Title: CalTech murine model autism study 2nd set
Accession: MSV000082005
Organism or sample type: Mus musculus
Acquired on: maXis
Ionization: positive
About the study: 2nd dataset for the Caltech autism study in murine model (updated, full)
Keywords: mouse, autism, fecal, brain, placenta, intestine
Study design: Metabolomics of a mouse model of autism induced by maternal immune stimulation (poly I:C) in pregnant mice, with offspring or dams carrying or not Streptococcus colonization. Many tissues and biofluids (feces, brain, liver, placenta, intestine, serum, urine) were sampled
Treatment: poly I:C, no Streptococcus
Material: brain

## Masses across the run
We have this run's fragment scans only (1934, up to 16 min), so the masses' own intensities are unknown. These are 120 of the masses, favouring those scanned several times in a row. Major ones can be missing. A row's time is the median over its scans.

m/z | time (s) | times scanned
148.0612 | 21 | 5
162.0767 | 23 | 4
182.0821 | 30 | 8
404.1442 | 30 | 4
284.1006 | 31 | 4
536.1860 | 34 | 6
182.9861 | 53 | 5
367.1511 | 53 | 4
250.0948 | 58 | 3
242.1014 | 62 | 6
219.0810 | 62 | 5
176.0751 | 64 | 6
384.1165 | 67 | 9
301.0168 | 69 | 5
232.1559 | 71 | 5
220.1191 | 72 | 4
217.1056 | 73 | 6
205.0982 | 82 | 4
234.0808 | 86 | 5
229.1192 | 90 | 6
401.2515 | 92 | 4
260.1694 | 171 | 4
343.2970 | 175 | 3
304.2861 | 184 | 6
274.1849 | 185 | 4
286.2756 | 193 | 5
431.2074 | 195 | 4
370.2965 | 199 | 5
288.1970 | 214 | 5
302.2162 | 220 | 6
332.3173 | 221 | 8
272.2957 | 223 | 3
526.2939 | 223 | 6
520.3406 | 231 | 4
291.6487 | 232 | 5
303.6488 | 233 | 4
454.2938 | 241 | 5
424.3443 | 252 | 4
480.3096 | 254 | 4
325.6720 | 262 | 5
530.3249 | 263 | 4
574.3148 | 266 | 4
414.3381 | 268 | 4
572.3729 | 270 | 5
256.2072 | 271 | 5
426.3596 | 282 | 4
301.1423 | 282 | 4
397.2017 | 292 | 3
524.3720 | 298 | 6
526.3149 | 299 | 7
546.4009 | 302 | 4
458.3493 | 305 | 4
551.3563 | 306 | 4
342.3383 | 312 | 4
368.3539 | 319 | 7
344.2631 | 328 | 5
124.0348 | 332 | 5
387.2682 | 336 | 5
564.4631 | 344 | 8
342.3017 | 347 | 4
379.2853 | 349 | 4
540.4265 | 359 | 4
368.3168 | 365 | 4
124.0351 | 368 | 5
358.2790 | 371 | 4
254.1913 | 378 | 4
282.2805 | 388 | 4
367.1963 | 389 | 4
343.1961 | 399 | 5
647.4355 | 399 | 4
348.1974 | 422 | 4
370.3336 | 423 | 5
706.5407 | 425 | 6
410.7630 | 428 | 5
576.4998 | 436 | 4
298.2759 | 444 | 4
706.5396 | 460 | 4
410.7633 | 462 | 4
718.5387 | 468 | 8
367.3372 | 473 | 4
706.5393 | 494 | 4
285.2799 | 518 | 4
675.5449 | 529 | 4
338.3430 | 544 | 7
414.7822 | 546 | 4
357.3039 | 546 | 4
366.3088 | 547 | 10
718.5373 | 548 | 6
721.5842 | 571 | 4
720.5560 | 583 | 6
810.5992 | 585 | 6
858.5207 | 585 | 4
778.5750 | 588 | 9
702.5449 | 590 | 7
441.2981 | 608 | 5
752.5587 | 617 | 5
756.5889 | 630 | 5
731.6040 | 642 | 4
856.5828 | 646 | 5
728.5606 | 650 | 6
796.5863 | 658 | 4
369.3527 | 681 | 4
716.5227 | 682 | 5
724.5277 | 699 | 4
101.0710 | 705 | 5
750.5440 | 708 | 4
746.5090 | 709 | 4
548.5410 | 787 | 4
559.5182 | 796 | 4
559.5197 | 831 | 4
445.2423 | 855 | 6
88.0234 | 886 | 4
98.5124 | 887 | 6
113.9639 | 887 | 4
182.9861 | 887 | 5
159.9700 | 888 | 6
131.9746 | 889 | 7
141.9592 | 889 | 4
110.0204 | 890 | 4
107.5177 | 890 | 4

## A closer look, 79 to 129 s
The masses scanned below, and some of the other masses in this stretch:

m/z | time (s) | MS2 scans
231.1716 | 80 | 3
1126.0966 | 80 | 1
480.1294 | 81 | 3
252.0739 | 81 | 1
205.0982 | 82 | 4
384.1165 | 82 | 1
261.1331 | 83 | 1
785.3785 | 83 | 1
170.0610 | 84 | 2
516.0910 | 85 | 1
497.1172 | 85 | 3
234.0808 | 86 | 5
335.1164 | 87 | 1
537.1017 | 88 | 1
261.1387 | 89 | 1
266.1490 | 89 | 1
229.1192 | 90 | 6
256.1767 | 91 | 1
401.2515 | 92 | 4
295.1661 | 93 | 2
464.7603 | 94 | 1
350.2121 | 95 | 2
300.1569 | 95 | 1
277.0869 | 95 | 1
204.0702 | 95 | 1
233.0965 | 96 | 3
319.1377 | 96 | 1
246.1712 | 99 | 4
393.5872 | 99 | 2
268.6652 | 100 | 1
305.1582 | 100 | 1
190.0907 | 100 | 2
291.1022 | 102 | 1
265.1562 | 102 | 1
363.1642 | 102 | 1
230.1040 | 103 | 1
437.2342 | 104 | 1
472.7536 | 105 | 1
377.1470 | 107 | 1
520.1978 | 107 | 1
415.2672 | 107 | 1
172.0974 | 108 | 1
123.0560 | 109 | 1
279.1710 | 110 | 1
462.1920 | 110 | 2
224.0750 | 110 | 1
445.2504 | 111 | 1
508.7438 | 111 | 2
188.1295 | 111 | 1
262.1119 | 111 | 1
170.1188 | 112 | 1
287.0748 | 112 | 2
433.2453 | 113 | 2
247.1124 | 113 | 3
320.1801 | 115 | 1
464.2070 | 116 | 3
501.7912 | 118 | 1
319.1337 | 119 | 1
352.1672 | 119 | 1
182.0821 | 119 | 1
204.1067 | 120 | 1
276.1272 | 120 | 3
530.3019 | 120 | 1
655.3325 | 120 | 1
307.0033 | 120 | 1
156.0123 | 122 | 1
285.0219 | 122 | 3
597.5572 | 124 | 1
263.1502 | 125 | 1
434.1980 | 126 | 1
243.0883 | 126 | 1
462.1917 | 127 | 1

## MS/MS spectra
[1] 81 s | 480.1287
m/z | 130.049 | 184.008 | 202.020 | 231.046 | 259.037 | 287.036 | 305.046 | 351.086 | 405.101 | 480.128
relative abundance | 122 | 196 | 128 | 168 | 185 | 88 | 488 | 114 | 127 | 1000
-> C17H26N3O11S+; most likely C17H25N3O11S as [M+H]+. No structure assigned. (p = 0.91).
Assigned peaks:
- 480.128 = C17H26N3O11S+ precursor
- 405.101 = C15H21N2O9S+ (C2H5NO2 lost)
- 351.086 = C12H19N2O8S+
- 305.046 = C10H13N2O7S+
- 259.037 = C12H7N2O5+
- 202.020 = C3H8NO9+
- 184.008 = C7H6NO3S+

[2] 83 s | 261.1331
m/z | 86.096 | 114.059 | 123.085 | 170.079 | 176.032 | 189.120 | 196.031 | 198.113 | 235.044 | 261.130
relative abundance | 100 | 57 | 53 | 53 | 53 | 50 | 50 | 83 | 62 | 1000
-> Formula: undetermined. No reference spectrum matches.

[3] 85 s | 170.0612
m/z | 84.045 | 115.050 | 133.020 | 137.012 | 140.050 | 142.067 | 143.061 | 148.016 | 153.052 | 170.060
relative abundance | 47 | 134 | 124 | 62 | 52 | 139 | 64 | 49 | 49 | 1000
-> Ion formula probably C11H8NO+. This ion alone may not settle the call.

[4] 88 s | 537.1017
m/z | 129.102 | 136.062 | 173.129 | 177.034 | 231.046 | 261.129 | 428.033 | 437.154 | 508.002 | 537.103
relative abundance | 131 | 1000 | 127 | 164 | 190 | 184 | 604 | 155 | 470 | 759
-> Formula: undetermined. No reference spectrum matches.

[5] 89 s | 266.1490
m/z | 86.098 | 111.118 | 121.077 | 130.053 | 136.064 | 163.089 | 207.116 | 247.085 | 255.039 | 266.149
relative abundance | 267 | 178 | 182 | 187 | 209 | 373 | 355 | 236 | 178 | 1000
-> Small ions: 111.118 C8H15+. Formula: undetermined. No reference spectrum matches.

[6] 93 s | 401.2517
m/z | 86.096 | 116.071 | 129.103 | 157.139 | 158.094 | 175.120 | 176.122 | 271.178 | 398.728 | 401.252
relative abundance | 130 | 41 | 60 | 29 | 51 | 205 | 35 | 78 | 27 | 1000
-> Small ions: 116.071 C5H10NO2+, 86.096 C5H12N+. Formula: undetermined. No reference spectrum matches.

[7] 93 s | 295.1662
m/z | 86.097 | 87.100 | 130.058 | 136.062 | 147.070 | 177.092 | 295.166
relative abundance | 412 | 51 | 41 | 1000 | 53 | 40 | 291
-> [M+H]+ of C15H22N2O4; probably H-Leu-Tyr-OH, CC(C)CC(N)C(=O)NC(Cc1ccc(O)cc1)C(=O)O or a near isomer. A better scan would help confirm this. (p = 0.74).
Assigned peaks:
- 295.166 = C15H23N2O4+ precursor
- 177.092 = C11H13O2+
- 136.062 = C4H10NO4+
- 86.097 = C5H12N+
Chance of each structure for C15H22N2O4 [M+H]+:
- H-Leu-Tyr-OH, CC(C)CC(N)C(=O)NC(Cc1ccc(O)cc1)C(=O)O (23%)
- Ile-Tyr, CCC(C)C(N)C(=O)NC(Cc1ccc(O)cc1)C(=O)O (11%)
- something else (66%)

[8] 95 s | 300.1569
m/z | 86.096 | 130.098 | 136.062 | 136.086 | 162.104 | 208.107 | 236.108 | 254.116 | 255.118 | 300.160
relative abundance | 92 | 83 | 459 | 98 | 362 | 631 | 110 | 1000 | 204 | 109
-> Mass differences fit C2H6O to 254.116. Small ions: 130.098 C5H12N3O+, 86.096 C5H12N+. Formula: undetermined. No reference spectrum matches.

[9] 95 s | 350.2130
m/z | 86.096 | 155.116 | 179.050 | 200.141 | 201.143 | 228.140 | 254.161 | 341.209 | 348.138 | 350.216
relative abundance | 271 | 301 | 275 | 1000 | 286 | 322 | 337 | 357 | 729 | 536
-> Small ions: 86.096 C5H12N+. Formula: undetermined. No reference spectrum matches.

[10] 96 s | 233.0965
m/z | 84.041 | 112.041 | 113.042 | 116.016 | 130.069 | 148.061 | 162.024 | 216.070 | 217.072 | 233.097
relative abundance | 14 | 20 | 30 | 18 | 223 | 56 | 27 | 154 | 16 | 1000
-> C9H17N2O3S+; most likely C9H16N2O3S as [M+H]+. No structure assigned. (p = 0.95). Class: Carboxylic acids and derivatives.
Assigned peaks:
- 233.097 = C9H17N2O3S+ precursor
- 216.070 = C9H14NO3S+ (NH3 lost)
- 130.069 = C6H12NS+
- 113.042 = C6H9S+
Chance of each structure for C9H16N2O3S [M+H]+:
- C=CCCSCC(N)C(=O)NCC(=O)O (in silico) (6%)
- CC1(C)CSCC(C(=O)NCC(=O)O)N1 (in silico) (4%)
- something else (90%)

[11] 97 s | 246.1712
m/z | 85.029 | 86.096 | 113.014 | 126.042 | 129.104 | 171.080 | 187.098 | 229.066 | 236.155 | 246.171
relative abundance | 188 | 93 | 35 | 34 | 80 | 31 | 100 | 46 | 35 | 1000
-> Ion formula probably C12H24NO4+.

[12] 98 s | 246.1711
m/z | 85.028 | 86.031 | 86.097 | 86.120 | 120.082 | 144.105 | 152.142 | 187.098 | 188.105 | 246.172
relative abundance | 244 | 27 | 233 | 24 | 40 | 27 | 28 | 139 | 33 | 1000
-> Composition C12H24NO4+; not identified further. (p = 0.97).
Assigned peaks:
- 246.172 = C12H24NO4+ precursor
- 187.098 = C9H15O4+ (C3H9N lost)
- 120.082 = C8H10N+
- 86.097 = C5H12N+
- 85.028 = C4H5O2+

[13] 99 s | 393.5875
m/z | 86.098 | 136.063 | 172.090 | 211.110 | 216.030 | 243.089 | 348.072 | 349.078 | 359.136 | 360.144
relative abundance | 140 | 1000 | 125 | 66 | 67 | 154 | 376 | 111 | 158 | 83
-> Small ions: 86.098 C5H12N+. Formula: undetermined. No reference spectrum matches.

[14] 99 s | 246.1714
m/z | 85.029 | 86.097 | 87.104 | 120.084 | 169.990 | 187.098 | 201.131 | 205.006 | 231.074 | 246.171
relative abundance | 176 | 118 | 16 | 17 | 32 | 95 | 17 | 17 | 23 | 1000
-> Ion formula probably C12H24NO4+. (p = 0.83).
Assigned peaks:
- 246.171 = C12H24NO4+ precursor
- 187.098 = C9H15O4+ (C3H9N lost)
- 86.097 = C5H12N+
- 85.029 = C4H5O2+

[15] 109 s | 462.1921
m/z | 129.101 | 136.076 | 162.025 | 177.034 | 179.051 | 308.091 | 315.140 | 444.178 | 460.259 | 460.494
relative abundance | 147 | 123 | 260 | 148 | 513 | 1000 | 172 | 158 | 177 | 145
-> Ion formula probably C19H32N3O8S+. A better scan would help confirm this. (p = 0.75).
Assigned peaks:
- 315.140 = C14H23N2O4S+
- 308.091 = C10H18N3O6S+
- 179.051 = C13H7O+
- 162.025 = C8H6N2S+•
- 136.076 = C8H10NO+

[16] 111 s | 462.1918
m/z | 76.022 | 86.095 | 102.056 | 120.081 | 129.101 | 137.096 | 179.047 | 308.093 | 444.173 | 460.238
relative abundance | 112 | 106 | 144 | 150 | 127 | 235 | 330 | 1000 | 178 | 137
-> C19H32N3O8S+; most likely C19H31N3O8S as [M+H]+. No structure assigned. A better scan would help confirm this. (p = 0.72).
Assigned peaks:
- 308.093 = C10H18N3O6S+
- 179.047 = C8H7N2O3+
- 137.096 = C9H13O+
- 120.081 = C8H10N+
- 102.056 = C4H8NO2+
- 76.022 = C2H6NS+

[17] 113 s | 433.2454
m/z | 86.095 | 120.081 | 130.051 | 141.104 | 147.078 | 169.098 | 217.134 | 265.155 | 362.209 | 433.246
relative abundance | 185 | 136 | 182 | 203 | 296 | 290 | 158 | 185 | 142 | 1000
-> Ion formula probably C22H33N4O5+. (p = 0.59).
Assigned peaks:
- 433.246 = C22H33N4O5+ precursor
- 362.209 = C19H28N3O4+ (C3H5NO lost)
- 265.155 = C14H21N2O3+
- 217.134 = C13H17N2O+
- 169.098 = C8H13N2O2+
- 147.078 = C5H11N2O3+
- 141.104 = C7H13N2O+
- 130.051 = C5H8NO3+
- 120.081 = C8H10N+
Chance of each structure for C22H32N4O5 [M+H]+:
- CC(N)C(=O)N1CCCC1C(=O)NC(Cc1ccccc1)C(=O)NC(C(=O)O)C(C)C (in silico) (5%)
- CC(NC(=O)C1CCCN1C(=O)C(N)Cc1ccccc1)C(=O)NC(C(=O)O)C(C)C (in silico) (3%)
- CC(NC(=O)C1CCCN1)C(=O)NC(Cc1ccccc1)C(=O)NC(C(=O)O)C(C)C (in silico) (3%)
- something else (89%)

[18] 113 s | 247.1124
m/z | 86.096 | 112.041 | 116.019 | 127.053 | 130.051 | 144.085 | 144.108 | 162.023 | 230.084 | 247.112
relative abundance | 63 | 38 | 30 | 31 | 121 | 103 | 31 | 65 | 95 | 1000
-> C10H19N2O3S+; most likely C10H18N2O3S as [M+H]+. No structure assigned. A better scan would help confirm this. (p = 0.71).
Assigned peaks:
- 247.112 = C10H19N2O3S+ precursor
- 230.084 = C10H16NO3S+ (NH3 lost)
- 162.023 = C5H8NO3S+ (C5H11N lost)
- 144.085 = C7H14NS+
- 130.051 = C5H8NO3+
- 86.096 = C5H12N+

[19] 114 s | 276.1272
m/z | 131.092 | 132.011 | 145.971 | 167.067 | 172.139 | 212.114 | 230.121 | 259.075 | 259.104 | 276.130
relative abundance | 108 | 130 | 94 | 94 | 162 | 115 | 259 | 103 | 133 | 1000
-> Ion formula probably C12H22NO4S+.

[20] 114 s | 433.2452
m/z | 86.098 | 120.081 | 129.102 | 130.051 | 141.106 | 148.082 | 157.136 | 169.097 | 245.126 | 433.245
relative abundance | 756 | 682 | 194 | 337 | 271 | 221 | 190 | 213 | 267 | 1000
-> Small ions: 130.051 C5H8NO3+, 120.081 C8H10N+, 86.098 C5H12N+. Formula: undetermined. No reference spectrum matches.

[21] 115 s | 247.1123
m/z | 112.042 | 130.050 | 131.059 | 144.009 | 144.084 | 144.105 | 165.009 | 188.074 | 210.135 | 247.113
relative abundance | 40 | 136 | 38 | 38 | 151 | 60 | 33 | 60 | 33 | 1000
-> Ion formula probably C10H19N2O3S+. (p = 0.61).
Assigned peaks:
- 247.113 = C10H19N2O3S+ precursor
- 188.074 = C8H14NO2S+ (C2H5NO lost)
- 144.084 = C7H14NS+
- 130.050 = C5H8NO3+

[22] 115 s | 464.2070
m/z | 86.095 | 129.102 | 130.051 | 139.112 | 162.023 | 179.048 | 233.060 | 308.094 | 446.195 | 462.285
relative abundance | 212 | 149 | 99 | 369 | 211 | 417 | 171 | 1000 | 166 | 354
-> C19H34N3O8S+; most likely C19H33N3O8S as [M+H]+. No structure assigned. (p = 0.92).
Assigned peaks:
- 446.195 = C19H32N3O7S+ (H2O lost)
- 308.094 = C10H18N3O6S+
- 162.023 = C5H8NO3S+
- 139.112 = C9H15O+
- 130.051 = C5H8NO3+
- 129.102 = C6H13N2O+
Chance of each structure for C19H33N3O8S [M+H]+:
- GSHNA, CCCCCC1OC(O)CC1SCC(NC(=O)CCC(N)C(=O)O)C(=O)NCC(=O)O (29%)
- 4-hydroxynonenal glutathione, CCCCCC(O)C(CC=O)SCC(NC(=O)CCC(N)C(=O)O)C(=O)NCC(=O)O (27%)
- CCCCCC(O)CC=C(O)NC(CCC(=O)NC(CS)C(=O)NCC(=O)O)C(=O)O (4%)
- something else (40%)

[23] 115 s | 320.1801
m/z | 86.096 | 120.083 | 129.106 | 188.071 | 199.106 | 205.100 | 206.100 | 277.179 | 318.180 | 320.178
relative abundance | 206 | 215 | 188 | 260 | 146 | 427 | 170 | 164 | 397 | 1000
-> Small ions: 86.096 C5H12N+. Formula: undetermined. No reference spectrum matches.

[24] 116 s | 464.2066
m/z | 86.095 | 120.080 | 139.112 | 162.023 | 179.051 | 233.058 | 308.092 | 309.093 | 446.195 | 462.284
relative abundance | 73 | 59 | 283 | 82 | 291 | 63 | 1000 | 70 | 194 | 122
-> [M+H]+ of C19H33N3O8S; probably 4-hydroxynonenal glutathione, CCCCCC(O)C(CC=O)SCC(NC(=O)CCC(N)C(=O)O)C(=O)NCC(=O)O or a near isomer. (p = 0.81). Class: Carboxylic acids and derivatives.
Assigned peaks:
- 446.195 = C19H32N3O7S+ (H2O lost)
- 308.092 = C10H18N3O6S+
- 233.058 = C11H9N2O4+
- 179.051 = C13H7O+
- 162.023 = C5H8NO3S+
- 139.112 = C9H15O+

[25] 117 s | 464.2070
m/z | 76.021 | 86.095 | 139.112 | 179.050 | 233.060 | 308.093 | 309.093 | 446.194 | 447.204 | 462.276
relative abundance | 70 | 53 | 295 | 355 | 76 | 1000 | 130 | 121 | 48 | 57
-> [M+H]+ of C19H33N3O8S; probably 4-hydroxynonenal glutathione, CCCCCC(O)C(CC=O)SCC(NC(=O)CCC(N)C(=O)O)C(=O)NCC(=O)O or a near isomer. (p = 0.81).
Assigned peaks:
- 446.194 = C19H32N3O7S+ (H2O lost)
- 308.093 = C10H18N3O6S+
- 139.112 = C9H15O+
- 76.021 = C2H6NS+

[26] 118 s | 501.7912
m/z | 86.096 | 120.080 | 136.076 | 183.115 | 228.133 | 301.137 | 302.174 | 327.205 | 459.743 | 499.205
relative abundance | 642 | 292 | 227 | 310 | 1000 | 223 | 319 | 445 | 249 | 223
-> Mass differences fit C3H6 to 459.743. Small ions: 86.096 C5H12N+. Formula: undetermined. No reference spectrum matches.

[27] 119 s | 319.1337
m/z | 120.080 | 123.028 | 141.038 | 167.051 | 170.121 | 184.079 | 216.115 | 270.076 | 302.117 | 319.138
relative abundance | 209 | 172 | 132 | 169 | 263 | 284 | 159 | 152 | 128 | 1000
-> Formula: undetermined. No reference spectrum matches.

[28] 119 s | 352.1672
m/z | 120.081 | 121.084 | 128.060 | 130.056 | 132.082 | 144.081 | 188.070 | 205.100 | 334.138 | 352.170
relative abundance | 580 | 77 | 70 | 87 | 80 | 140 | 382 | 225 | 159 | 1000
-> Tentatively H-phe-trp-oh, NC(Cc1ccccc1)C(=O)NC(Cc1c[nH]c2ccccc12)C(=O)O or a related isomer (C20H21N3O3, [M+H]+). (p = 0.58).
Assigned peaks:
- 352.170 = C20H22N3O3+ precursor
- 188.070 = C11H10NO2+
- 144.081 = C10H10N+
- 132.082 = C9H10N+
- 120.081 = C8H10N+
Chance of each structure for C20H21N3O3 [M+H]+:
- H-phe-trp-oh, NC(Cc1ccccc1)C(=O)NC(Cc1c[nH]c2ccccc12)C(=O)O (32%)
- 2-(2-anilinopropanoylamino)-3-(1H-indol-3-yl)propanoic acid, CC(Nc1ccccc1)C(=O)NC(Cc1c[nH]c2ccccc12)C(=O)O (14%)
- something else (54%)

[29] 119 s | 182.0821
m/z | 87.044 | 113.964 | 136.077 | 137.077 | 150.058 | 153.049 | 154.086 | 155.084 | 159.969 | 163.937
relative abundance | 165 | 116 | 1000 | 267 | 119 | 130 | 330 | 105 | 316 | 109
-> C9H12NO3+; most likely C9H11NO3 as [M+H]+. No structure assigned. (p = 0.93).
Assigned peaks:
- 154.086 = C8H12NO2+ (CO lost)
- 136.077 = C8H10NO+ (CH2O2 lost)
- 87.044 = C4H7O2+ (C5H5NO lost)
Chance of each structure for C9H11NO3 [M+H]+:
- 3-Hydroxyphenylalanine, NC(Cc1cccc(O)c1)C(=O)O (13%)
- something else (87%)

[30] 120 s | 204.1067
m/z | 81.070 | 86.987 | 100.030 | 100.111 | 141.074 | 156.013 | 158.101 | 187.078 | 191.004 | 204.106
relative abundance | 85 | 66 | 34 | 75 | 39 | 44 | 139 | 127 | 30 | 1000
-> Composition C9H18NO2S+; not identified further. A better scan would help confirm this.

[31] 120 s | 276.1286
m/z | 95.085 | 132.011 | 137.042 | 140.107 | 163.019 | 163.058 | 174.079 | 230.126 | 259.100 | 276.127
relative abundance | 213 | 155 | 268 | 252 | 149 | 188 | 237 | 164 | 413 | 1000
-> Formula: undetermined. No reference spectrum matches.

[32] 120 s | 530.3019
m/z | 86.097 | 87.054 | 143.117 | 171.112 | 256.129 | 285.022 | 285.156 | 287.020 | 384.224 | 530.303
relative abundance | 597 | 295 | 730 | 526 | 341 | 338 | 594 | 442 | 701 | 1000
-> Small ions: 87.054 C3H7N2O+, 86.097 C5H12N+. Formula: undetermined. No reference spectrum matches.

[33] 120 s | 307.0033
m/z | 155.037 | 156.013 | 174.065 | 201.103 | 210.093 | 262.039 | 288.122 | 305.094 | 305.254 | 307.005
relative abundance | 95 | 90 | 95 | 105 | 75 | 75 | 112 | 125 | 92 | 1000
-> Composition C10H9ClN4NaO2S+; not identified further. This ion alone may not settle the call.

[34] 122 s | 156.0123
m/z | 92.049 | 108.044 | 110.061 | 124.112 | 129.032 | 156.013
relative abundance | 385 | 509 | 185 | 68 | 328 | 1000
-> C6H6NO2S+; most likely C6H5NO2S as [M+H]+. No structure assigned.

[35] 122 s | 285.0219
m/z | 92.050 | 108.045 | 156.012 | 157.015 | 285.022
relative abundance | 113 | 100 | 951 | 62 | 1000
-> Tentatively Sulfachloropyridazine, Nc1ccc(S(=O)(=O)Nc2ccc(Cl)nn2)cc1 (C10H9ClN4O2S, [M+H]+). (p = 0.65).
Assigned peaks:
- 285.022 = C10H10ClN4O2S+ precursor
- 156.012 = C6H6NO2S+
- 108.045 = C6H6NO+
- 92.050 = C6H6N+
Chance of each structure for C10H9ClN4O2S [M+H]+:
- Sulfachloropyridazine, Nc1ccc(S(=O)(=O)Nc2ccc(Cl)nn2)cc1 (65%)
- Sulfaclozine, Nc1ccc(S(=O)(=O)Nc2cncc(Cl)n2)cc1 (4%)
- something else (31%)

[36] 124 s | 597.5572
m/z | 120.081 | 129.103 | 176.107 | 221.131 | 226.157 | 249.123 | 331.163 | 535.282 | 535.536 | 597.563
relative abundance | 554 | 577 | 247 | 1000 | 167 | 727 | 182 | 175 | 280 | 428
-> Tentative formulas, best first: C36H73N2O4+ 0.50. If C36H73N2O4+: assigned ions: 176.107 C11H14NO+, 129.103 C6H13N2O+, 120.081 C8H10N+. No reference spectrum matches.

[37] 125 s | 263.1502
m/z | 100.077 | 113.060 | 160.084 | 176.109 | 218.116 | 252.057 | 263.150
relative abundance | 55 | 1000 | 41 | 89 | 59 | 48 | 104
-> Small ions: 100.077 C5H10NO+. Tentative formulas, best first: C13H19N4O2+ 0.17. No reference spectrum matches.

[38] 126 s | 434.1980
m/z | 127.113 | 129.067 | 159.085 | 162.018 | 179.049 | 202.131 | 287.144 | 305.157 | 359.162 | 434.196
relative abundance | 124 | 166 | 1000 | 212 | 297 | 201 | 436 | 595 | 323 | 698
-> C18H32N3O7S+; most likely C18H31N3O7S as [M+H]+. No structure assigned. (p = 0.93).
Assigned peaks:
- 434.196 = C18H32N3O7S+ precursor
- 305.157 = C16H23N3OS+•
- 287.144 = C13H23N2O3S+
- 159.085 = C8H15OS+
- 129.067 = C5H9N2O2+
- 127.113 = C8H15O+
Chance of each structure for C18H31N3O7S [M+H]+:
- CCCCCC(=O)CCSCC(NC(=O)CCC(N)C(=O)O)C(=O)NCC(=O)O (in silico) (19%)
- something else (81%)

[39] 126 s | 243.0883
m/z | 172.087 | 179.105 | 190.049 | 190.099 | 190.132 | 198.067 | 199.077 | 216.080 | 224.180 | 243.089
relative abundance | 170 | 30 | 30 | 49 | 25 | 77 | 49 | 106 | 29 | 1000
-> Tentatively lumichrome, Cc1cc2nc3[nH]c(=O)[nH]c(=O)c3nc2cc1C (C12H10N4O2, [M+H]+).

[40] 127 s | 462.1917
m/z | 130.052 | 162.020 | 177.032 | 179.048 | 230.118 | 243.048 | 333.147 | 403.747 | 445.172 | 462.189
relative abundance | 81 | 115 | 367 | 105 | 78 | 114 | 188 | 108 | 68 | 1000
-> C19H32N3O8S+; most likely C19H31N3O8S as [M+H]+. No structure assigned. A better scan would help confirm this. (p = 0.71).
Assigned peaks:
- 462.189 = C19H32N3O8S+ precursor
- 333.147 = C17H21N2O5+
- 243.048 = C14H11O2S+
- 230.118 = C14H16NO2+

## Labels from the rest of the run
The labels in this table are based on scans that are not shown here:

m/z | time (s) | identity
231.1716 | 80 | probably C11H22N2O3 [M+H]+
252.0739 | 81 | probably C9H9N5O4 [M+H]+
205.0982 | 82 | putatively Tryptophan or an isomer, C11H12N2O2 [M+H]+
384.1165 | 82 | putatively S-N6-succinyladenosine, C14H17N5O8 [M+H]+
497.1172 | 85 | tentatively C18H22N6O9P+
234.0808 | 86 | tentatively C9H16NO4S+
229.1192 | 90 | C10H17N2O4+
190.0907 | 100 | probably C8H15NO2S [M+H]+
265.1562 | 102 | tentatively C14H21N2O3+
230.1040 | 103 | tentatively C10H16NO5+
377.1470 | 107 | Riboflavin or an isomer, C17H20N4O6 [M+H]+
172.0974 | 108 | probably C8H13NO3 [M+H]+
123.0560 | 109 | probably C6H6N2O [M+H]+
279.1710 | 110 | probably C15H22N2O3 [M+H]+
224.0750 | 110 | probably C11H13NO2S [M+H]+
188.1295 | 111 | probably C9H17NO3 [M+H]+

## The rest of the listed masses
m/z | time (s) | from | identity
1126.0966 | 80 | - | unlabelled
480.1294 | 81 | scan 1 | probably C17H25N3O11S [M+H]+
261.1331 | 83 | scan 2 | unlabelled
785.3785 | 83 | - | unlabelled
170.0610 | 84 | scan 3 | tentatively C11H8NO+
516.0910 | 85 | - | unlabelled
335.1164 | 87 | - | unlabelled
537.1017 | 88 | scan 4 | unlabelled
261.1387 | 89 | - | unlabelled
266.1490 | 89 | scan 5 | unlabelled
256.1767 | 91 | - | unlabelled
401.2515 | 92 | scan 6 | unlabelled
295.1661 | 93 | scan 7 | likely H-Leu-Tyr-OH or an isomer, C15H22N2O4 [M+H]+
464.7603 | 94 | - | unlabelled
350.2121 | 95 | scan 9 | unlabelled
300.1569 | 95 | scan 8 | unlabelled
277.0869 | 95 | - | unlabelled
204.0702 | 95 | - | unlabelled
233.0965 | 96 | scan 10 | probably C9H16N2O3S [M+H]+
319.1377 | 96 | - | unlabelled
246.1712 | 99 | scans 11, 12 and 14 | tentatively C12H24NO4+
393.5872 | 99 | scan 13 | unlabelled
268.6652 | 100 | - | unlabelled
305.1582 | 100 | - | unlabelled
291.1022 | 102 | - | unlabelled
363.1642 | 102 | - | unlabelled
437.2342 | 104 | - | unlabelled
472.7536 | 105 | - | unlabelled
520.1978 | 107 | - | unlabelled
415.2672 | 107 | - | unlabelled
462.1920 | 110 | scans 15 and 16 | probably C19H31N3O8S [M+H]+
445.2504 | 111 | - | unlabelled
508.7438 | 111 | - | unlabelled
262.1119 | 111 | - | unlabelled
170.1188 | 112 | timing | probably [M+H-H2O]+ of the molecule that gives 188.1295 (C9H17NO3)
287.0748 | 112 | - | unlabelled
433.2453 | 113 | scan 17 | tentatively C22H33N4O5+
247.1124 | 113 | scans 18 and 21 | probably C10H18N2O3S [M+H]+
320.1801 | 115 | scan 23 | unlabelled
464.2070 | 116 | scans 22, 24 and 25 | likely 4-hydroxynonenal glutathione or an isomer, C19H33N3O8S [M+H]+
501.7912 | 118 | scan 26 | unlabelled
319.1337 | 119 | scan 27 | unlabelled
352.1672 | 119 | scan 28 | tentatively H-phe-trp-oh or an isomer, C20H21N3O3 [M+H]+
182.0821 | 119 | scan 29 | probably C9H11NO3 [M+H]+
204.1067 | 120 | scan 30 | probably C9H18NO2S+
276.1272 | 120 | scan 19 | tentatively C12H22NO4S+
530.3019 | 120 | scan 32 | unlabelled
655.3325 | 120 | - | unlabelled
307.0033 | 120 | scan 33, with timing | probably [M+Na]+ of the molecule that gives 285.0219 (tentatively Sulfachloropyridazine), often an added standard
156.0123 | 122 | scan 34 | probably C6H5NO2S [M+H]+
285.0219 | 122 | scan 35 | tentatively Sulfachloropyridazine, C10H9ClN4O2S [M+H]+, often an added standard
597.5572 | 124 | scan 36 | unlabelled
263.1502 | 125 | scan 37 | unlabelled
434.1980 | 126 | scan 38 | probably C18H31N3O7S [M+H]+
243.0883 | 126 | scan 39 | tentatively lumichrome, C12H10N4O2 [M+H]+
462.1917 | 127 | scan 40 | probably C19H31N3O8S [M+H]+

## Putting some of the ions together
- At 111 s, 2 masses probably come from one molecule, C9H17NO3: 188.1295 [M+H]+ and 170.1188 [M+H-H2O]+.
- At 122 s, 2 masses probably come from one molecule, tentatively Sulfachloropyridazine (C10H9ClN4O2S), often an added standard: 285.0219 [M+H]+ and 307.0033 [M+Na]+.